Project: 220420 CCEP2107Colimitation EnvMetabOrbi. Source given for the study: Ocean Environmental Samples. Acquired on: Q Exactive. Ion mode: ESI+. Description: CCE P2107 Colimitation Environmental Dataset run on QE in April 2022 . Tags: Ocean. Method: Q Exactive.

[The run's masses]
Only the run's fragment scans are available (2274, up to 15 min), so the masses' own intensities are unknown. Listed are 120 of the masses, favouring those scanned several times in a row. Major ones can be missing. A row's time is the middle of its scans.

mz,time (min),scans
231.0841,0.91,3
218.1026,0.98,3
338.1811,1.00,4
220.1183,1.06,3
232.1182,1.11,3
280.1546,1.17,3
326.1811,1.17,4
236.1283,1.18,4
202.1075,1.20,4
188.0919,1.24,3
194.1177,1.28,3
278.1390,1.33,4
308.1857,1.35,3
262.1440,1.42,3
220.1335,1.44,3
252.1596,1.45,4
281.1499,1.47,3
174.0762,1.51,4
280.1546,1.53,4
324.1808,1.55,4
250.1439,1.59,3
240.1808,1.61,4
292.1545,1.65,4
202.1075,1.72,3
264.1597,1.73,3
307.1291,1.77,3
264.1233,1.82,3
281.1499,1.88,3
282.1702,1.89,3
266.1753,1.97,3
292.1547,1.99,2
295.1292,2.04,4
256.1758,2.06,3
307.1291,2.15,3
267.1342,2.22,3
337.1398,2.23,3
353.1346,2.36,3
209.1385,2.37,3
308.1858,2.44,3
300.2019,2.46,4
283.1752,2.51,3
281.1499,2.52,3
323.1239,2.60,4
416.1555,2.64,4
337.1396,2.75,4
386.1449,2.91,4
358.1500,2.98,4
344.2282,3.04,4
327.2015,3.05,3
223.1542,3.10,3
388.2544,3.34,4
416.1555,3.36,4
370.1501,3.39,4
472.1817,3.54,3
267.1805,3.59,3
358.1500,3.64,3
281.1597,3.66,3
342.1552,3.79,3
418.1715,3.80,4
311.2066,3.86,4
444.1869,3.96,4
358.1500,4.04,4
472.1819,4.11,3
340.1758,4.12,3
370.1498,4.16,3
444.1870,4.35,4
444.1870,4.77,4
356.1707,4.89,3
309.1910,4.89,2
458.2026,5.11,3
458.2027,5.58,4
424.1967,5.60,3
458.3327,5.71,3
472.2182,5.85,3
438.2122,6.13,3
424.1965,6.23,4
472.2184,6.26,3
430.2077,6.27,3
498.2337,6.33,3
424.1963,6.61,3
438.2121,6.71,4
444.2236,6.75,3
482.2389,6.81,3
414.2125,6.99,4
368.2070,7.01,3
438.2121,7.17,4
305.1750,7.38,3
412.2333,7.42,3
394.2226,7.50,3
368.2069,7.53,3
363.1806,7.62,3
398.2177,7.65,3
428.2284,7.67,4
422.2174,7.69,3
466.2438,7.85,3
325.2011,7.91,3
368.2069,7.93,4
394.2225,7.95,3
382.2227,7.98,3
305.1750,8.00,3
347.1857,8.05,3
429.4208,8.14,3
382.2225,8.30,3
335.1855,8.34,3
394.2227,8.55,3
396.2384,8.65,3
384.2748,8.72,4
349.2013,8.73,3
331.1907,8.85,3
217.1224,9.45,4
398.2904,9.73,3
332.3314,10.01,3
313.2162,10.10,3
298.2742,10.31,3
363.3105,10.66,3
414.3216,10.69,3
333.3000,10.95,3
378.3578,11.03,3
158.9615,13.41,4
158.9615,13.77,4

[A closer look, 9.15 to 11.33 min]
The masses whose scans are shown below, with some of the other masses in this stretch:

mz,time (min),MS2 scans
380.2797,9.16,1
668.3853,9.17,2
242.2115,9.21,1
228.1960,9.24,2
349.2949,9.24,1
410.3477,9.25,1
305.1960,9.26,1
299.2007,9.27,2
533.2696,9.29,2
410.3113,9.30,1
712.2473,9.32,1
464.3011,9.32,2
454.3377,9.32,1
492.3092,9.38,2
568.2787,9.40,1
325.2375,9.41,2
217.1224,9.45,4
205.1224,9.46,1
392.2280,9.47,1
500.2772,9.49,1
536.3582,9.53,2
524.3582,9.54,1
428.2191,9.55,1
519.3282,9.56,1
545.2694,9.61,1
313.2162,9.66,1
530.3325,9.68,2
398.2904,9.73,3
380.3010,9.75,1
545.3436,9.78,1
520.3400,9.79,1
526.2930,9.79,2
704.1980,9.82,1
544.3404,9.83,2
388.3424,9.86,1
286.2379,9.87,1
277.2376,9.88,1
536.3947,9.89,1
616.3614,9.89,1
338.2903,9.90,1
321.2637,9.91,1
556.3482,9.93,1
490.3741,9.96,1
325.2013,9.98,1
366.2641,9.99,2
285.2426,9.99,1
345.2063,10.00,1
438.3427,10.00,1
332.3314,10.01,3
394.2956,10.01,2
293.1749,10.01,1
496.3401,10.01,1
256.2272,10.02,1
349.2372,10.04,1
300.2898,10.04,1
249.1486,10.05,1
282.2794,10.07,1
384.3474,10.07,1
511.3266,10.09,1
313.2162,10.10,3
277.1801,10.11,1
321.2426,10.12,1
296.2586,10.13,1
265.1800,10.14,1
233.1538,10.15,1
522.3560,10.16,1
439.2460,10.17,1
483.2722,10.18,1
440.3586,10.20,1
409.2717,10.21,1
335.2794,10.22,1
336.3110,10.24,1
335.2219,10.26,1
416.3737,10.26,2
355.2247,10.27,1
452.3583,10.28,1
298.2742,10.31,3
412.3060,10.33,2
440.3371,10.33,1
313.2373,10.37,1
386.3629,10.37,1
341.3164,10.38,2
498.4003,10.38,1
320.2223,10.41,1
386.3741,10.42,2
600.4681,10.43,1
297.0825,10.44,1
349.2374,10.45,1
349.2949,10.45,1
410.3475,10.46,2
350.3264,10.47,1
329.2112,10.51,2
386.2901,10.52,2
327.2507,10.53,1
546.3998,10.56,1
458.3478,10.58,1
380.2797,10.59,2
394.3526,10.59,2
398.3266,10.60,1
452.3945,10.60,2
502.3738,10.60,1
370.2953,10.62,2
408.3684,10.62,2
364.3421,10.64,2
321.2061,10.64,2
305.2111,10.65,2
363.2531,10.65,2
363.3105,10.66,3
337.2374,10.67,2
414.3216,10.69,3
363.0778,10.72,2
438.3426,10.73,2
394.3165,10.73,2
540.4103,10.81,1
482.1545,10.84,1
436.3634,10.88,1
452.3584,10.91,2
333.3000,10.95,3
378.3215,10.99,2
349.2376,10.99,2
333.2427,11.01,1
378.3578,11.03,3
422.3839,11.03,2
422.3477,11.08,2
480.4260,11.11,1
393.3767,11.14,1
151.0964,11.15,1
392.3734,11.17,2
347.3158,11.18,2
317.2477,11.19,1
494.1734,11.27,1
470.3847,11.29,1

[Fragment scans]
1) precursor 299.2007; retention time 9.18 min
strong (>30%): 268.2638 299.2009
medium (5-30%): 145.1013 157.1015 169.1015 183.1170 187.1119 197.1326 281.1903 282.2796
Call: Ion formula C20H27O2+; adduct and structure open. Some main peaks are unassigned, so the spectrum may be mixed.

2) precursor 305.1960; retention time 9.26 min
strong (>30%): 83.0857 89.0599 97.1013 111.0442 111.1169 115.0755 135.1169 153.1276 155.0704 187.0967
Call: Ion formula probably C15H29O6+.
Peak assignments:
- m/z 83.0857 C6H11+
- m/z 89.0599 C4H9O2+
- m/z 97.1013 C7H13+
- m/z 111.0442 C6H7O2+
- m/z 111.1169 C8H15+ loss of C7H14O6
- m/z 115.0755 C6H11O2+ loss of C9H18O4
- m/z 135.1169 C10H15+
- m/z 153.1276 C10H17O+ loss of C5H12O5
- m/z 155.0704 C8H11O3+
- m/z 187.0967 C9H15O4+ loss of C6H14O2

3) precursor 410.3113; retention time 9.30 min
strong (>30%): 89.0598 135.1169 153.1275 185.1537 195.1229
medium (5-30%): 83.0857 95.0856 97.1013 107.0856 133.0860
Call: Candidate ion formulas, none certain: C20H44NO7+, score 0.65. Top candidate: [M+NH4]+ of C20H40O7. If C20H44NO7+: fragments: 195.1229 C8H19O5+, 185.1537 C11H21O2+, 153.1275 C10H17O+, 135.1169 C10H15+, 133.0860 C6H13O3+, 107.0856 C8H11+, 97.1013 C7H13+, 95.0856 C7H11+, 89.0598 C4H9O2+, 83.0857 C6H11+. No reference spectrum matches.

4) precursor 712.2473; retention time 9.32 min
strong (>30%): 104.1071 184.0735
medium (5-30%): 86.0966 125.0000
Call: By mass alone: 104.1071 C5H14NO+, 86.0966 C5H12N+. No formula scored well. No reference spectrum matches.

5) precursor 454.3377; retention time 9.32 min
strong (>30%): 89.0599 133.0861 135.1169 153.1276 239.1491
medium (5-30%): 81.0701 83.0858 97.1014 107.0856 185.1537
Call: C22H48NO8+; most likely C22H44O8 as [M+NH4]+. No structure assigned.
Peak assignments:
- m/z 81.0701 C6H9+
- m/z 83.0858 C6H11+
- m/z 89.0599 C4H9O2+
- m/z 97.1014 C7H13+
- m/z 107.0856 C8H11+
- m/z 133.0861 C6H13O3+
- m/z 135.1169 C10H15+
- m/z 153.1276 C10H17O+
- m/z 185.1537 C11H21O2+
- m/z 239.1491 C10H23O6+

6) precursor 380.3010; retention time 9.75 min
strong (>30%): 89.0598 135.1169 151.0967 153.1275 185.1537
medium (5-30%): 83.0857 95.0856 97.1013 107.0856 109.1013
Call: C19H42NO6+; most likely C19H38O6 as [M+NH4]+. No structure assigned.
Peak assignments:
- m/z 83.0857 C6H11+
- m/z 89.0598 C4H9O2+
- m/z 95.0856 C7H11+
- m/z 97.1013 C7H13+
- m/z 107.0856 C8H11+
- m/z 109.1013 C8H13+
- m/z 135.1169 C10H15+
- m/z 151.0967 C6H15O4+
- m/z 153.1275 C10H17O+
- m/z 185.1537 C11H21O2+

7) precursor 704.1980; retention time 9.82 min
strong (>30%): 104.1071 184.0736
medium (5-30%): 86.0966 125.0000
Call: By mass alone: 104.1071 C5H14NO+, 86.0966 C5H12N+. No formula scored well. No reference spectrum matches.

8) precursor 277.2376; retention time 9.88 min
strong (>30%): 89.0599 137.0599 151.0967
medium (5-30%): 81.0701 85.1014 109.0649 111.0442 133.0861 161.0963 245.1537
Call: Tentatively 2-[2-(2-nonoxyethoxy)ethoxy]ethanol, CCCCCCCCCOCCOCCOCCO or a related isomer (C15H32O4, [M+H]+).
Peak assignments:
- m/z 81.0701 C6H9+
- m/z 85.1014 C6H13+ loss of C9H20O4
- m/z 109.0649 C7H9O+
- m/z 151.0967 C6H15O4+ loss of C9H18
Chance of each structure for C15H32O4 [M+H]+:
- 2-[2-(2-nonoxyethoxy)ethoxy]ethanol, CCCCCCCCCOCCOCCOCCO (25%)
- none of these (75%)

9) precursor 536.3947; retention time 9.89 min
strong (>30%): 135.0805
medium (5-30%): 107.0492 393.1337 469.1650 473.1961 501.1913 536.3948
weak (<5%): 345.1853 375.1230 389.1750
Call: Ion formula probably C31H54NO6+. This scan alone may not settle the call.
Peak assignments:
- m/z 107.0492 C7H7O+
- m/z 135.0805 C9H11O+
- m/z 536.3948 C31H54NO6+ (precursor)

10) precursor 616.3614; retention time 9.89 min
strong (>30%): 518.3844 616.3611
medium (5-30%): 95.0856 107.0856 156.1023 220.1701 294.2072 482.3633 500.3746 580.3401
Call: Losses from the precursor: 2 H2O to 580.3401, H3PO4 to 518.3844. By mass alone: 156.1023 C8H14NO2+, 107.0856 C8H11+, 95.0856 C7H11+. No formula scored well. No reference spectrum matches.

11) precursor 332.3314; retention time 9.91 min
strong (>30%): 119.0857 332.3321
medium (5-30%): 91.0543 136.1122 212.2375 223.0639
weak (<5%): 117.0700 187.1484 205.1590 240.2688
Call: Tentatively dodecyl-[(4-ethylphenyl)methyl]-dimethylazanium, CCCCCCCCCCCC[N+](C)(C)Cc1ccc(CC)cc1 or a related isomer (C23H42N, [M]+). Likely class: Benzene and substituted derivatives.
Peak assignments:
- m/z 91.0543 C7H7+
- m/z 117.0700 C9H9+
- m/z 119.0857 C9H11+
- m/z 136.1122 C9H14N+ loss of C14H28
- m/z 212.2375 C14H30N+ loss of C9H12
- m/z 240.2688 C16H34N+ loss of C7H8
- m/z 332.3321 C23H42N+ (precursor)

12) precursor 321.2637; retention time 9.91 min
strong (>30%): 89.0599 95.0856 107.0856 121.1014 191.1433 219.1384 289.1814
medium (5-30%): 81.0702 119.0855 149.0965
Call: C17H37O5+; most likely C17H36O5 as [M+H]+. No structure assigned. This scan alone may not settle the call.
Peak assignments:
- m/z 81.0702 C6H9+
- m/z 95.0856 C7H11+
- m/z 107.0856 C8H11+
- m/z 119.0855 C9H11+
- m/z 121.1014 C9H13+
- m/z 149.0965 C10H13O+
Chance of each structure for C17H36O5 [M+H]+:
- 2-[2-[2-(2-nonoxyethoxy)ethoxy]ethoxy]ethanol, CCCCCCCCCOCCOCCOCCOCCO (18%)
- none of these (82%)

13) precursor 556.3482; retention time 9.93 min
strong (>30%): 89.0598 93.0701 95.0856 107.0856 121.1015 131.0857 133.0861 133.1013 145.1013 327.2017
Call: Ion formula probably C29H50NO9+.
Peak assignments:
- m/z 89.0598 C4H9O2+
- m/z 93.0701 C7H9+
- m/z 95.0856 C7H11+
- m/z 107.0856 C8H11+
- m/z 121.1015 C9H13+
- m/z 131.0857 C10H11+
- m/z 133.0861 C6H13O3+
- m/z 133.1013 C10H13+
- m/z 145.1013 C11H13+
- m/z 327.2017 C14H31O8+

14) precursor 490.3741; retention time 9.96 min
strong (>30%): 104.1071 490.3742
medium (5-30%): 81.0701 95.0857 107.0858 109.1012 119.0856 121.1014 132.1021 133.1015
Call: Tentatively LDGCC 16:0, CCCCCCCCCCCCCCCC(=O)OCC(O)COC(OCC[N+](C)(C)C)C(=O)[O-] or a related isomer (C26H51NO7, [M+H]+).
Peak assignments:
- m/z 81.0701 C6H9+
- m/z 95.0857 C7H11+
- m/z 104.1071 C5H14NO+
- m/z 107.0858 C8H11+
- m/z 109.1012 C8H13+
- m/z 119.0856 C9H11+
- m/z 121.1014 C9H13+
- m/z 132.1021 C6H14NO2+
- m/z 133.1015 C10H13+
- m/z 490.3742 C26H52NO7+ (precursor)

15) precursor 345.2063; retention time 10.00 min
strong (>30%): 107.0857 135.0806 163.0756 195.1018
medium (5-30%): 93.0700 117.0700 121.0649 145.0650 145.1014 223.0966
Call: Ion formula C21H29O4+; adduct and structure open.
Peak assignments:
- m/z 93.0700 C7H9+
- m/z 107.0857 C8H11+
- m/z 117.0700 C9H9+
- m/z 121.0649 C8H9O+
- m/z 135.0806 C9H11O+
- m/z 145.0650 C10H9O+
- m/z 145.1014 C11H13+
- m/z 163.0756 C10H11O2+ loss of C11H18O2
- m/z 195.1018 C11H15O3+ loss of C10H14O
- m/z 223.0966 C12H15O4+ loss of C9H14

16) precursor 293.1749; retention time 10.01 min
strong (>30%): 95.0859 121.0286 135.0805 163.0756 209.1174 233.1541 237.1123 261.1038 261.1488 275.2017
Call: Ion formula C17H25O4+; adduct and structure open.
Peak assignments:
- m/z 95.0859 C7H11+ loss of C10H14O4
- m/z 121.0286 C7H5O2+ loss of C10H20O2
- m/z 135.0805 C9H11O+ loss of C8H14O3
- m/z 163.0756 C10H11O2+ loss of C7H14O2
- m/z 209.1174 C12H17O3+ loss of C5H8O
- m/z 233.1541 C15H21O2+ loss of C2H4O2
- m/z 237.1123 C13H17O4+ loss of C4H8
- m/z 261.1488 C16H21O3+ loss of CH4O

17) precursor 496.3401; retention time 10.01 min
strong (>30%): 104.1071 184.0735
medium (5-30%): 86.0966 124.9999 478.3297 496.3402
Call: Lipid: LPC 16:0 (C24H50NO7P, [M+H]+).
Peak assignments:
- m/z 86.0966 C5H12N+
- m/z 104.1071 C5H14NO+
- m/z 124.9999 C2H6O4P+
- m/z 184.0735 C5H15NO4P+
- m/z 478.3297 C24H49NO6P+ loss of H2O
- m/z 496.3402 C24H51NO7P+ (precursor)

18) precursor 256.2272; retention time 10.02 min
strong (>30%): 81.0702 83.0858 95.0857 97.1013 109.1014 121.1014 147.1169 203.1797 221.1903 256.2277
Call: Ion formula C15H30NO2+; adduct and structure open.
Peak assignments:
- m/z 81.0702 C6H9+ loss of C9H21NO2
- m/z 83.0858 C6H11+ loss of C9H19NO2
- m/z 95.0857 C7H11+ loss of C8H19NO2
- m/z 97.1013 C7H13+ loss of C8H17NO2
- m/z 109.1014 C8H13+ loss of C7H17NO2
- m/z 121.1014 C9H13+
- m/z 203.1797 C15H23+ loss of 2 H2O + NH3
- m/z 221.1903 C15H25O+ loss of H2O + NH3
- m/z 256.2277 C15H30NO2+ (precursor)

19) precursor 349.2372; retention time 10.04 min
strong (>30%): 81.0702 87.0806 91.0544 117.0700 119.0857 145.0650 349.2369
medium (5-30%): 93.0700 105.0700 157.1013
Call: C21H33O4+; most likely C21H32O4 as [M+H]+. No structure assigned.
Peak assignments:
- m/z 81.0702 C6H9+
- m/z 87.0806 C5H11O+
- m/z 91.0544 C7H7+
- m/z 93.0700 C7H9+
- m/z 105.0700 C8H9+
- m/z 117.0700 C9H9+
- m/z 119.0857 C9H11+
- m/z 145.0650 C10H9O+
- m/z 157.1013 C12H13+ loss of C9H20O4
- m/z 349.2369 C21H33O4+ (precursor)

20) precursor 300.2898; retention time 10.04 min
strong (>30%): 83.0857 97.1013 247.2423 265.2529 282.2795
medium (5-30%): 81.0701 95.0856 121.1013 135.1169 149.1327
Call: Ion formula C18H38NO2+; adduct and structure open.
Peak assignments:
- m/z 81.0701 C6H9+
- m/z 83.0857 C6H11+
- m/z 95.0856 C7H11+
- m/z 97.1013 C7H13+
- m/z 121.1013 C9H13+
- m/z 135.1169 C10H15+
- m/z 149.1327 C11H17+
- m/z 247.2423 C18H31+ loss of 2 H2O + NH3
- m/z 265.2529 C18H33O+ loss of H2O + NH3
- m/z 282.2795 C18H36NO+ loss of H2O

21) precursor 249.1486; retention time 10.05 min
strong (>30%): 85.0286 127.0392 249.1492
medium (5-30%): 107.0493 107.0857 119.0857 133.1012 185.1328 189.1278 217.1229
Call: Ion formula C15H21O3+; adduct and structure open.
Peak assignments:
- m/z 85.0286 C4H5O2+ loss of C11H16O
- m/z 107.0493 C7H7O+ loss of C8H14O2
- m/z 107.0857 C8H11+ loss of C7H10O3
- m/z 119.0857 C9H11+ loss of C6H10O3
- m/z 127.0392 C6H7O3+ loss of C9H14
- m/z 133.1012 C10H13+ loss of C5H8O3
- m/z 185.1328 C14H17+ loss of CH2O2 + H2O
- m/z 189.1278 C13H17O+ loss of C2H4O2
- m/z 217.1229 C14H17O2+ loss of CH4O
- m/z 249.1492 C15H21O3+ (precursor)

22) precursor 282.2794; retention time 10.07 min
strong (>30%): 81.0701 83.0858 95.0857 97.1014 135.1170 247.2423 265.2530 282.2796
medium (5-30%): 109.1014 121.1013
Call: Ion formula C18H36NO+; adduct and structure open. Likely class: Fatty Acyls.
Peak assignments:
- m/z 81.0701 C6H9+
- m/z 83.0858 C6H11+ loss of C12H25NO
- m/z 95.0857 C7H11+ loss of C11H25NO
- m/z 97.1014 C7H13+ loss of C11H23NO
- m/z 109.1014 C8H13+ loss of C10H23NO
- m/z 121.1013 C9H13+
- m/z 135.1170 C10H15+
- m/z 247.2423 C18H31+ loss of H2O + NH3
- m/z 265.2530 C18H33O+ loss of NH3
- m/z 282.2796 C18H36NO+ (precursor)

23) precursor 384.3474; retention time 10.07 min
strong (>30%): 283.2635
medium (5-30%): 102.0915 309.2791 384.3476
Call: Ion formula probably C23H46NO3+.
Peak assignments:
- m/z 102.0915 C5H12NO+
- m/z 283.2635 C18H35O2+ loss of C5H11NO
- m/z 309.2791 C20H37O2+ loss of C3H9NO
- m/z 384.3476 C23H46NO3+ (precursor)
Chance of each structure for C23H45NO3 [M+H]+:
- 2-[2-hydroxyethyl(methyl)amino]ethyl (Z)-octadec-9-enoate, CCCCCCCCC=CCCCCCCCC(=O)OCCN(C)CCO (10%)
- Serinolamide A, CCCCCCCCCCCCCC=CCCC(=O)N(C)C(CO)COC (3%)
- none of these (87%)

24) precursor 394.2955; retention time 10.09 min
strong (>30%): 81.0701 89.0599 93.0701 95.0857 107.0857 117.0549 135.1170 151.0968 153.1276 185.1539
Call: Ion formula C23H40NO4+; adduct and structure open.
Peak assignments:
- m/z 81.0701 C6H9+
- m/z 93.0701 C7H9+
- m/z 95.0857 C7H11+
- m/z 107.0857 C8H11+
- m/z 117.0549 C5H9O3+
- m/z 135.1170 C10H15+
- m/z 151.0968 C6H15O4+
- m/z 153.1276 C10H17O+
- m/z 185.1539 C11H21O2+

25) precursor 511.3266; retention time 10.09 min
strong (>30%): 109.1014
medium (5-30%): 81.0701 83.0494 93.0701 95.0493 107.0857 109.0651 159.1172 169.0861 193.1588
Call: C28H47O8+; most likely C28H46O8 as [M+H]+. No structure assigned.
Peak assignments:
- m/z 81.0701 C6H9+
- m/z 83.0494 C5H7O+
- m/z 93.0701 C7H9+
- m/z 95.0493 C6H7O+
- m/z 107.0857 C8H11+
- m/z 109.0651 C7H9O+
- m/z 109.1014 C8H13+
- m/z 159.1172 C12H15+
- m/z 169.0861 C9H13O3+
- m/z 193.1588 C13H21O+

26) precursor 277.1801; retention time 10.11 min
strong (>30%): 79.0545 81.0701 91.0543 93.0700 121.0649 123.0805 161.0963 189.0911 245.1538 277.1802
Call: Ion formula C17H25O3+; adduct and structure open.
Peak assignments:
- m/z 79.0545 C6H7+ loss of C11H18O3
- m/z 81.0701 C6H9+ loss of C11H16O3
- m/z 91.0543 C7H7+ loss of C10H18O3
- m/z 93.0700 C7H9+ loss of C10H16O3
- m/z 121.0649 C8H9O+ loss of C9H16O2
- m/z 123.0805 C8H11O+ loss of C9H14O2
- m/z 161.0963 C11H13O+ loss of C6H12O2
- m/z 189.0911 C12H13O2+ loss of C5H12O
- m/z 245.1538 C16H21O2+ loss of CH4O
- m/z 277.1802 C17H25O3+ (precursor)

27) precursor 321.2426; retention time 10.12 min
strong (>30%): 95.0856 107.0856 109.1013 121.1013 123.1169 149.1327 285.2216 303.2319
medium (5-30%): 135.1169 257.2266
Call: C20H33O3+; most likely C20H32O3 as [M+H]+. No structure assigned. Likely class: Prenol lipids.
Peak assignments:
- m/z 95.0856 C7H11+
- m/z 107.0856 C8H11+
- m/z 109.1013 C8H13+
- m/z 121.1013 C9H13+
- m/z 123.1169 C9H15+ loss of C11H18O3
- m/z 135.1169 C10H15+ loss of C10H18O3
- m/z 149.1327 C11H17+ loss of C9H16O3
- m/z 257.2266 C19H29+ loss of CH2O2 + H2O
- m/z 285.2216 C20H29O+ loss of 2 H2O
- m/z 303.2319 C20H31O2+ loss of H2O

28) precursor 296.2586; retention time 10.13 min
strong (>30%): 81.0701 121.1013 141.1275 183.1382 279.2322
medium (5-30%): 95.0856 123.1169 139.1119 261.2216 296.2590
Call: Ion formula C18H34NO2+; adduct and structure open.
Peak assignments:
- m/z 81.0701 C6H9+
- m/z 95.0856 C7H11+
- m/z 121.1013 C9H13+ loss of C9H21NO2
- m/z 123.1169 C9H15+ loss of C9H19NO2
- m/z 139.1119 C9H15O+ loss of C9H19NO
- m/z 141.1275 C9H17O+ loss of C9H17NO
- m/z 183.1382 C11H19O2+ loss of C7H15N
- m/z 261.2216 C18H29O+ loss of H2O + NH3
- m/z 279.2322 C18H31O2+ loss of NH3
- m/z 296.2590 C18H34NO2+ (precursor)

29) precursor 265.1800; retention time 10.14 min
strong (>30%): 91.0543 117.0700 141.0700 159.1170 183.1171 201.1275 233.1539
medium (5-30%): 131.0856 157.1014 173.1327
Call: Ion formula C16H25O3+; adduct and structure open.
Peak assignments:
- m/z 91.0543 C7H7+ loss of C9H18O3
- m/z 117.0700 C9H9+ loss of C7H16O3
- m/z 131.0856 C10H11+ loss of C6H14O3
- m/z 141.0700 C11H9+
- m/z 159.1170 C12H15+ loss of C4H10O3
- m/z 173.1327 C13H17+ loss of C3H8O3
- m/z 183.1171 C14H15+
- m/z 201.1275 C14H17O+
- m/z 233.1539 C15H21O2+ loss of CH4O

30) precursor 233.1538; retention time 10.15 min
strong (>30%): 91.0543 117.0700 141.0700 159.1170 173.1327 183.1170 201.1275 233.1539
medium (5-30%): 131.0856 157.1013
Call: Ion formula C15H21O2+; adduct and structure open. May be an in-source fragment.
Peak assignments:
- m/z 91.0543 C7H7+ loss of C8H14O2
- m/z 117.0700 C9H9+ loss of C6H12O2
- m/z 131.0856 C10H11+ loss of C5H10O2
- m/z 157.1013 C12H13+ loss of C3H8O2
- m/z 159.1170 C12H15+ loss of C3H6O2
- m/z 173.1327 C13H17+ loss of C2H4O2
- m/z 183.1170 C14H15+
- m/z 201.1275 C14H17O+ loss of CH4O
- m/z 233.1539 C15H21O2+ (precursor)

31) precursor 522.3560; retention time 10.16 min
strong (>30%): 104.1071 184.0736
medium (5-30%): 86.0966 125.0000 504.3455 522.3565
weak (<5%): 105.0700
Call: Lipid: LPC 18:1 (C26H52NO7P, [M+H]+).
Peak assignments:
- m/z 86.0966 C5H12N+
- m/z 104.1071 C5H14NO+
- m/z 105.0700 C8H9+
- m/z 125.0000 C2H6O4P+
- m/z 184.0736 C5H15NO4P+
- m/z 504.3455 C26H51NO6P+ loss of H2O
- m/z 522.3565 C26H53NO7P+ (precursor)

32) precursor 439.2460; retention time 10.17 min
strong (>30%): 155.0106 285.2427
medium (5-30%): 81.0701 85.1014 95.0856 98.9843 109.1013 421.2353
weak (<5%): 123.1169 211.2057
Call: Ion formula C20H40O8P+; adduct and structure open. Likely class: Glycerophospholipids.
Peak assignments:
- m/z 81.0701 C6H9+
- m/z 85.1014 C6H13+
- m/z 95.0856 C7H11+
- m/z 98.9843 H4O4P+
- m/z 109.1013 C8H13+
- m/z 155.0106 C3H8O5P+
- m/z 211.2057 C14H27O+
- m/z 285.2427 C17H33O3+ loss of C3H7O5P
- m/z 421.2353 C20H38O7P+ loss of H2O

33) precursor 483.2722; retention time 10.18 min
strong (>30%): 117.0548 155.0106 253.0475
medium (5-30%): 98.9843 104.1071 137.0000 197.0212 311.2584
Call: [M+H]+ of LPG 16:1, C22H43O9P.
Peak assignments:
- m/z 98.9843 H4O4P+
- m/z 117.0548 C5H9O3+
- m/z 137.0000 C3H6O4P+
- m/z 155.0106 C3H8O5P+
- m/z 197.0212 C5H10O6P+
- m/z 253.0475 C8H14O7P+
- m/z 311.2584 C19H35O3+ loss of C3H9O6P

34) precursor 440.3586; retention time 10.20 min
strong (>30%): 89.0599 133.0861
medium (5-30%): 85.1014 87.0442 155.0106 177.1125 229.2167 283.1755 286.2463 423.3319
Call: C22H50NO7+; most likely C22H46O7 as [M+NH4]+. No structure assigned.
Peak assignments:
- m/z 85.1014 C6H13+
- m/z 87.0442 C4H7O2+
- m/z 89.0599 C4H9O2+
- m/z 133.0861 C6H13O3+
- m/z 177.1125 C8H17O4+
- m/z 229.2167 C14H29O2+
- m/z 283.1755 C12H27O7+ loss of C10H23N
- m/z 423.3319 C22H47O7+ loss of NH3
Chance of each structure for C22H46O7 [M+NH4]+:
- CCCCCCCCCCOCCOCCOCCOCCOCCOCCO (45%)
- CC(C)CCCCCCCOCCOCCOCCOCCOCCOCCO (6%)
- none of these (49%)

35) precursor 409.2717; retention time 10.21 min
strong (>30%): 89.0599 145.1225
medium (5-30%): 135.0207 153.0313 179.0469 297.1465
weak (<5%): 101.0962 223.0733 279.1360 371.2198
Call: Candidate ion formulas, none certain: C20H42O6P+, score 0.59; C25H38NaO3+, score 0.09. Top candidate: [M+H]+ of C20H41O6P. If C20H42O6P+: fragment formulas: 297.1465 C12H26O6P+, 279.1360 C12H24O5P+, 179.0469 C6H12O4P+, 153.0313 C4H10O4P+, 145.1225 C8H17O2+, 135.0207 C4H8O3P+, 101.0962 C6H13O+, 89.0599 C4H9O2+. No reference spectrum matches.

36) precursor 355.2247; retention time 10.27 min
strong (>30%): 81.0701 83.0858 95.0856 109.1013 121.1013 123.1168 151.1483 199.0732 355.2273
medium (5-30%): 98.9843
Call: C16H36O6P+; most likely C16H35O6P as [M+H]+. No structure assigned. This scan alone may not settle the call.
Peak assignments:
- m/z 81.0701 C6H9+
- m/z 83.0858 C6H11+
- m/z 95.0856 C7H11+
- m/z 98.9843 H4O4P+
- m/z 109.1013 C8H13+
- m/z 121.1013 C9H13+
- m/z 123.1168 C9H15+
- m/z 151.1483 C11H19+
- m/z 199.0732 C6H16O5P+ loss of C10H20O
- m/z 355.2273 C16H36O6P+ (precursor)
Chance of each structure for C16H35O6P [M+H]+:
- CCCCOCCOP(=O)(OCCCC)OCCOCCCC (in silico) (17%)
- none of these (83%)

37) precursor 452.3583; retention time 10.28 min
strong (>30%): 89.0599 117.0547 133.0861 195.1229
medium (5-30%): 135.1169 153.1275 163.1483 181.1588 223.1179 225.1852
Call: C23H50NO7+; most likely C23H46O7 as [M+NH4]+. No structure assigned.
Peak assignments:
- m/z 89.0599 C4H9O2+
- m/z 117.0547 C5H9O3+
- m/z 133.0861 C6H13O3+
- m/z 135.1169 C10H15+
- m/z 153.1275 C10H17O+
- m/z 163.1483 C12H19+
- m/z 181.1588 C12H21O+
- m/z 195.1229 C8H19O5+
- m/z 223.1179 C9H19O6+
- m/z 225.1852 C14H25O2+

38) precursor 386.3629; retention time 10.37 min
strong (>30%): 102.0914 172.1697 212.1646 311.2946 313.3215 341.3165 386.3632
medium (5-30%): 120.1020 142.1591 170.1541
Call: Ion formula C23H48NO3+; adduct and structure open. Likely class: Fatty Acyls.
Peak assignments:
- m/z 102.0914 C5H12NO+
- m/z 120.1020 C5H14NO2+
- m/z 142.1591 C9H20N+
- m/z 170.1541 C10H20NO+
- m/z 172.1697 C10H22NO+
- m/z 212.1646 C12H22NO2+
- m/z 311.2946 C20H39O2+ loss of C3H9NO
- m/z 386.3632 C23H48NO3+ (precursor)
Chance of each structure for C23H47NO3 [M+H]+:
- 2-[2-hydroxyethyl(methyl)amino]ethyl octadecanoate, CCCCCCCCCCCCCCCCCC(=O)OCCN(C)CCO (11%)
- none of these (89%)

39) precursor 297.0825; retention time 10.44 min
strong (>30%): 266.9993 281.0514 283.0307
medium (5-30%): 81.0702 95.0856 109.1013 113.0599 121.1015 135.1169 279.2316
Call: Likely metal adduct ion.

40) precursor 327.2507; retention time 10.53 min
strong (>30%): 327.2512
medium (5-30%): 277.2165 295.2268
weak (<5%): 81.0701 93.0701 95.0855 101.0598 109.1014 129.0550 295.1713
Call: By mass alone: 109.1014 C8H13+, 101.0598 C5H9O2+, 95.0855 C7H11+, 93.0701 C7H9+, 81.0701 C6H9+. No formula scored well. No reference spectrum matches.

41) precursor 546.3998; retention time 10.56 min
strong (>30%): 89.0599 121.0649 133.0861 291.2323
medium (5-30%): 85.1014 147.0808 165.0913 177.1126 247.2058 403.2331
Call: Tentatively CCCCCCCCCc1ccc(OCCOCCOCCOCCOCCOCCOCCO)cc1 or a related isomer (C29H52O8, [M+NH4]+).
Peak assignments:
- m/z 85.1014 C6H13+
- m/z 121.0649 C8H9O+
- m/z 147.0808 C10H11O+
- m/z 165.0913 C10H13O2+
- m/z 247.2058 C17H27O+
- m/z 291.2323 C19H31O2+
- m/z 403.2331 C20H35O8+ loss of C9H21N
Chance of each structure for C29H52O8 [M+NH4]+:
- CCCCCCCCCc1ccc(OCCOCCOCCOCCOCCOCCOCCO)cc1 (22%)
- CCCCCCC(C)(C)c1ccc(OCCOCCOCCOCCOCCOCCOCCO)cc1 (18%)
- none of these (60%)

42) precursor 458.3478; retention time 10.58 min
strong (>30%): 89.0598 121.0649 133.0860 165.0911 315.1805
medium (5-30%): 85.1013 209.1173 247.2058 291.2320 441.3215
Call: C25H48NO6+; most likely C25H44O6 as [M+NH4]+. No structure assigned.
Peak assignments:
- m/z 85.1013 C6H13+
- m/z 121.0649 C8H9O+
- m/z 165.0911 C10H13O2+
- m/z 209.1173 C12H17O3+
- m/z 247.2058 C17H27O+
- m/z 315.1805 C16H27O6+ loss of C9H21N
- m/z 441.3215 C25H45O6+ loss of NH3
Chance of each structure for C25H44O6 [M+NH4]+:
- CCCCCCC(C)(C)c1ccc(OCCOCCOCCOCCOCCO)cc1 (28%)
- CCCCCCCCCc1ccc(OCCOCCOCCOCCOCCO)cc1 (14%)
- none of these (58%)

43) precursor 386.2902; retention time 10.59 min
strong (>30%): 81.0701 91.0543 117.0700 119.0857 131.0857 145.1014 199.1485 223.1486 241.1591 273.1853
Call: Ion formula probably C21H40NO5+. This scan alone may not settle the call.
Peak assignments:
- m/z 81.0701 C6H9+
- m/z 91.0543 C7H7+
- m/z 117.0700 C9H9+
- m/z 119.0857 C9H11+
- m/z 131.0857 C10H11+
- m/z 145.1014 C11H13+
- m/z 199.1485 C15H19+
- m/z 273.1853 C18H25O2+

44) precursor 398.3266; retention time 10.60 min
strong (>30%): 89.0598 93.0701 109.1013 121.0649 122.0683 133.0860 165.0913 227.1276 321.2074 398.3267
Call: Ion formula C23H44NO4+; adduct and structure open. This scan alone may not settle the call.
Peak assignments:
- m/z 93.0701 C7H9+
- m/z 109.1013 C8H13+
- m/z 121.0649 C8H9O+
- m/z 165.0913 C10H13O2+
- m/z 227.1276 C12H19O4+ loss of C11H25N
- m/z 398.3267 C23H44NO4+ (precursor)

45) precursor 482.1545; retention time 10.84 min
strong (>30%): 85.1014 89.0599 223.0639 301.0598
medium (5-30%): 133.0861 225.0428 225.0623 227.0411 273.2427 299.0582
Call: By mass alone: 133.0861 C6H13O3+, 89.0599 C4H9O2+, 85.1014 C6H13+. No formula scored well. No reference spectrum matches.

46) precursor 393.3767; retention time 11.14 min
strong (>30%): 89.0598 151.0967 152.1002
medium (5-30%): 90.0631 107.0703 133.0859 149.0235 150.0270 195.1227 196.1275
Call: Tentatively 2-[2-(2-hexadecoxyethoxy)ethoxy]ethanol, CCCCCCCCCCCCCCCCOCCOCCOCCO or a related isomer (C22H46O4, [M+NH4]+). The selected precursor is its M+1 isotope peak.

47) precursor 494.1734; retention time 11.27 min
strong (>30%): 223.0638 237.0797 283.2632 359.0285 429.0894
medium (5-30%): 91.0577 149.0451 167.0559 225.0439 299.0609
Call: Likely siloxane background ion.

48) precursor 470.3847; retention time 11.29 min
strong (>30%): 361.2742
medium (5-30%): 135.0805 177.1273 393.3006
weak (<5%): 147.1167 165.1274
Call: Ion formula probably C27H52NO5+. Some main peaks are unassigned, so the spectrum may be mixed.

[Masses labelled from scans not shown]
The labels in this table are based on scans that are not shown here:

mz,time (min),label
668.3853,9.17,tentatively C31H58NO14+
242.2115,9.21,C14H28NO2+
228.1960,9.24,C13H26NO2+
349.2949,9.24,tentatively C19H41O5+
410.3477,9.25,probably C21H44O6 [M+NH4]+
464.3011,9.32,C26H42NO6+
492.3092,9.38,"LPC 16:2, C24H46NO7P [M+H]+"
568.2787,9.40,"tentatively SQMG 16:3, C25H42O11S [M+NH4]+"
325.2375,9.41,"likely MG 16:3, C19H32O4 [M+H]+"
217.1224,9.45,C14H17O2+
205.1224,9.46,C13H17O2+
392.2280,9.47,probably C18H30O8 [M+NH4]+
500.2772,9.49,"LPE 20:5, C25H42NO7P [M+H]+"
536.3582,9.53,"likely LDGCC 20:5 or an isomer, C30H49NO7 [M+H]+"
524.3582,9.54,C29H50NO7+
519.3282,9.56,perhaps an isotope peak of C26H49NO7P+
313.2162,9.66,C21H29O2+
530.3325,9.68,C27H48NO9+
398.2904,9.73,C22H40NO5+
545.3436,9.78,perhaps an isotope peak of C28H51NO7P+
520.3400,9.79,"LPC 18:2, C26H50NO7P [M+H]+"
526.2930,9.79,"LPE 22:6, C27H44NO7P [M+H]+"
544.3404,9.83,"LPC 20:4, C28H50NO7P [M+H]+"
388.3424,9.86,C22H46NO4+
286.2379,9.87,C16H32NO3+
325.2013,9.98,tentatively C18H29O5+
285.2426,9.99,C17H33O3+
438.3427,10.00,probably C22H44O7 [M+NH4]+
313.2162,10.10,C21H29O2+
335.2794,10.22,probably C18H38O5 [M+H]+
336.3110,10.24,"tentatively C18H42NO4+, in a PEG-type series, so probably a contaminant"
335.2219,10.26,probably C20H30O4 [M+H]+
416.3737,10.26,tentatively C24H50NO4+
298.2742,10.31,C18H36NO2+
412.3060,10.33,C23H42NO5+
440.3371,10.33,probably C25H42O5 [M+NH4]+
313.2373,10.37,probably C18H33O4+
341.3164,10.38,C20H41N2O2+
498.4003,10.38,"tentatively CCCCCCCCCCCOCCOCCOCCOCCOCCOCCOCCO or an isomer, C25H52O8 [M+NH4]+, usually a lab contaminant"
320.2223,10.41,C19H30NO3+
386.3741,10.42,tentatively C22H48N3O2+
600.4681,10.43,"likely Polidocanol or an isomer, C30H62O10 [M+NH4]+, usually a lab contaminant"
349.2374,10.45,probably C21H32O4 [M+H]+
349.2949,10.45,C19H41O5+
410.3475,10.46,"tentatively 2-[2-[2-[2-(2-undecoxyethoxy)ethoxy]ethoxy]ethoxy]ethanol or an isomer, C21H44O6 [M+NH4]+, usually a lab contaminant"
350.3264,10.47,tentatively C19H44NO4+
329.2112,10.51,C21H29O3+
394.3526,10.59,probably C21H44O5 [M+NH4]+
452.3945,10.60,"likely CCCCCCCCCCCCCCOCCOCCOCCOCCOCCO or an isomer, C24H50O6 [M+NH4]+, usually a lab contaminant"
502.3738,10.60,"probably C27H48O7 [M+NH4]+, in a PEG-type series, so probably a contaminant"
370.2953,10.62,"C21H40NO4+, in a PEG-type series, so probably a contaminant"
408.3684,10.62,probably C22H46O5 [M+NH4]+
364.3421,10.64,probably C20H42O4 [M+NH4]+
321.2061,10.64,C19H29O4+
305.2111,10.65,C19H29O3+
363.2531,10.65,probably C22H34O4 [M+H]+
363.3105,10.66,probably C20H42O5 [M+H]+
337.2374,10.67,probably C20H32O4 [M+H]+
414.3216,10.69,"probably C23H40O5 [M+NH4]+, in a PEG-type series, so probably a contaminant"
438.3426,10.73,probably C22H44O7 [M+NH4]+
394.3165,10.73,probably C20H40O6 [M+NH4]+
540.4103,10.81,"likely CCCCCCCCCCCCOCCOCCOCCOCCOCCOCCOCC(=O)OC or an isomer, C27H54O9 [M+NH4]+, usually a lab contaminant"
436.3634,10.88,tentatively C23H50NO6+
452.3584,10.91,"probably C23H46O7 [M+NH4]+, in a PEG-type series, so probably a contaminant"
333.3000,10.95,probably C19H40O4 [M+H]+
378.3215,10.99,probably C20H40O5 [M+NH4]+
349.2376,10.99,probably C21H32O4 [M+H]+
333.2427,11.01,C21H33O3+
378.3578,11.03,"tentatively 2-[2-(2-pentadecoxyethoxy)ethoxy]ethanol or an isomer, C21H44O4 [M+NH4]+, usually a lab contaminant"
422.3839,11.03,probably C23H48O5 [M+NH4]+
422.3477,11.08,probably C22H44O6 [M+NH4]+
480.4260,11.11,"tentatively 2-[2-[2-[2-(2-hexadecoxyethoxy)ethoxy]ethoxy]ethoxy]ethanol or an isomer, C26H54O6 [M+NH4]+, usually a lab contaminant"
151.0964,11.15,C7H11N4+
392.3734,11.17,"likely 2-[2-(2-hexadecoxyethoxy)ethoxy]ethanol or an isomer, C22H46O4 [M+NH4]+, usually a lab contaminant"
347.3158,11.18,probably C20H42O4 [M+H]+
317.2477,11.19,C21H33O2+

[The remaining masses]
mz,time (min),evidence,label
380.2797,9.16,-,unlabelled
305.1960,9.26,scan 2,tentatively C15H29O6+
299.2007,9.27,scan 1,probably C20H27O2+ (the spectrum may be mixed)
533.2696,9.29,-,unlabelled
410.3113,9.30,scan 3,unlabelled
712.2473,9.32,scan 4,unlabelled
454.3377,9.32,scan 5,probably C22H44O8 [M+NH4]+
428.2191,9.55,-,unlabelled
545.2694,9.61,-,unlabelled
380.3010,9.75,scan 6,probably C19H38O6 [M+NH4]+
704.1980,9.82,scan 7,unlabelled
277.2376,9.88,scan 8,"tentatively 2-[2-(2-nonoxyethoxy)ethoxy]ethanol or an isomer, C15H32O4 [M+H]+, usually a lab contaminant"
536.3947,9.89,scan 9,tentatively C31H54NO6+
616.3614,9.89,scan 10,unlabelled
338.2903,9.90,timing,probably [M+NH4]+ of the molecule that gives 321.2637 (C17H36O5)
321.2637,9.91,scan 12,probably C17H36O5 [M+H]+
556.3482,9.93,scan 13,tentatively C29H50NO9+
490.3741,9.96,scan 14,"tentatively LDGCC 16:0 or an isomer, C26H51NO7 [M+H]+"
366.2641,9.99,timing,probably [M+NH4]+ of the molecule that gives 349.2372 (C21H32O4)
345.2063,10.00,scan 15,C21H29O4+
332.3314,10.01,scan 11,"tentatively dodecyl-[(4-ethylphenyl)methyl]-dimethylazanium or an isomer, C23H42N [M]+, usually a lab contaminant"
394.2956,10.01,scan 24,C23H40NO4+
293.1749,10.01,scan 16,C17H25O4+
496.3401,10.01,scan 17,"LPC 16:0, C24H50NO7P [M+H]+"
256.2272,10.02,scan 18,C15H30NO2+
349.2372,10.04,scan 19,probably C21H32O4 [M+H]+
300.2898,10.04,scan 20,C18H38NO2+
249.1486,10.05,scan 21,C15H21O3+
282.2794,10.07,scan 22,C18H36NO+
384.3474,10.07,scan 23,tentatively C23H46NO3+
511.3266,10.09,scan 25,probably C28H46O8 [M+H]+
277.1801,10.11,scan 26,C17H25O3+
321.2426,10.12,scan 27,probably C20H32O3 [M+H]+
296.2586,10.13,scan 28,C18H34NO2+
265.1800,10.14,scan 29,C16H25O3+
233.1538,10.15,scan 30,C15H21O2+
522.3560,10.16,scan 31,"LPC 18:1, C26H52NO7P [M+H]+"
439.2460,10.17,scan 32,C20H40O8P+
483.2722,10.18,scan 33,"LPG 16:1, C22H43O9P [M+H]+"
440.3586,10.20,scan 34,probably C22H46O7 [M+NH4]+
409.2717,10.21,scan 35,unlabelled
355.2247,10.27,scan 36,probably C16H35O6P [M+H]+
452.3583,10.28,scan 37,probably C23H46O7 [M+NH4]+
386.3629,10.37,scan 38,C23H48NO3+
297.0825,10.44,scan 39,probably a metal adduct ion
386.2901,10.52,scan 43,tentatively C21H40NO5+
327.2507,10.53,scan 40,unlabelled
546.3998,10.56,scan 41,"tentatively CCCCCCCCCc1ccc(OCCOCCOCCOCCOCCOCCOCCO)cc1 or an isomer, C29H52O8 [M+NH4]+, usually a lab contaminant"
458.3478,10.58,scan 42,"probably C25H44O6 [M+NH4]+, in a PEG-type series, so probably a contaminant"
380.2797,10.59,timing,probably [M+NH4]+ of the molecule that gives 363.2531 (C22H34O4)
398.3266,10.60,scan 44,probably C23H44NO4+
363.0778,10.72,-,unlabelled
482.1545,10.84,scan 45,unlabelled
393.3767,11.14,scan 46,perhaps an isotope peak of C22H50NO4+
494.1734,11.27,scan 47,probably a siloxane background ion
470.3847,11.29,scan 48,tentatively C27H52NO5+ (the spectrum may be mixed)

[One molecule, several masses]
- At 9.91 min, 2 masses probably come from one molecule, C17H36O5: 321.2637 [M+H]+ and 338.2903 [M+NH4]+.
- At 10.04 min, 2 masses probably come from one molecule, C21H32O4: 349.2372 [M+H]+ and 366.2641 [M+NH4]+.
- At 10.65 min, 2 masses probably come from one molecule, C22H34O4: 363.2531 [M+H]+ and 380.2797 [M+NH4]+.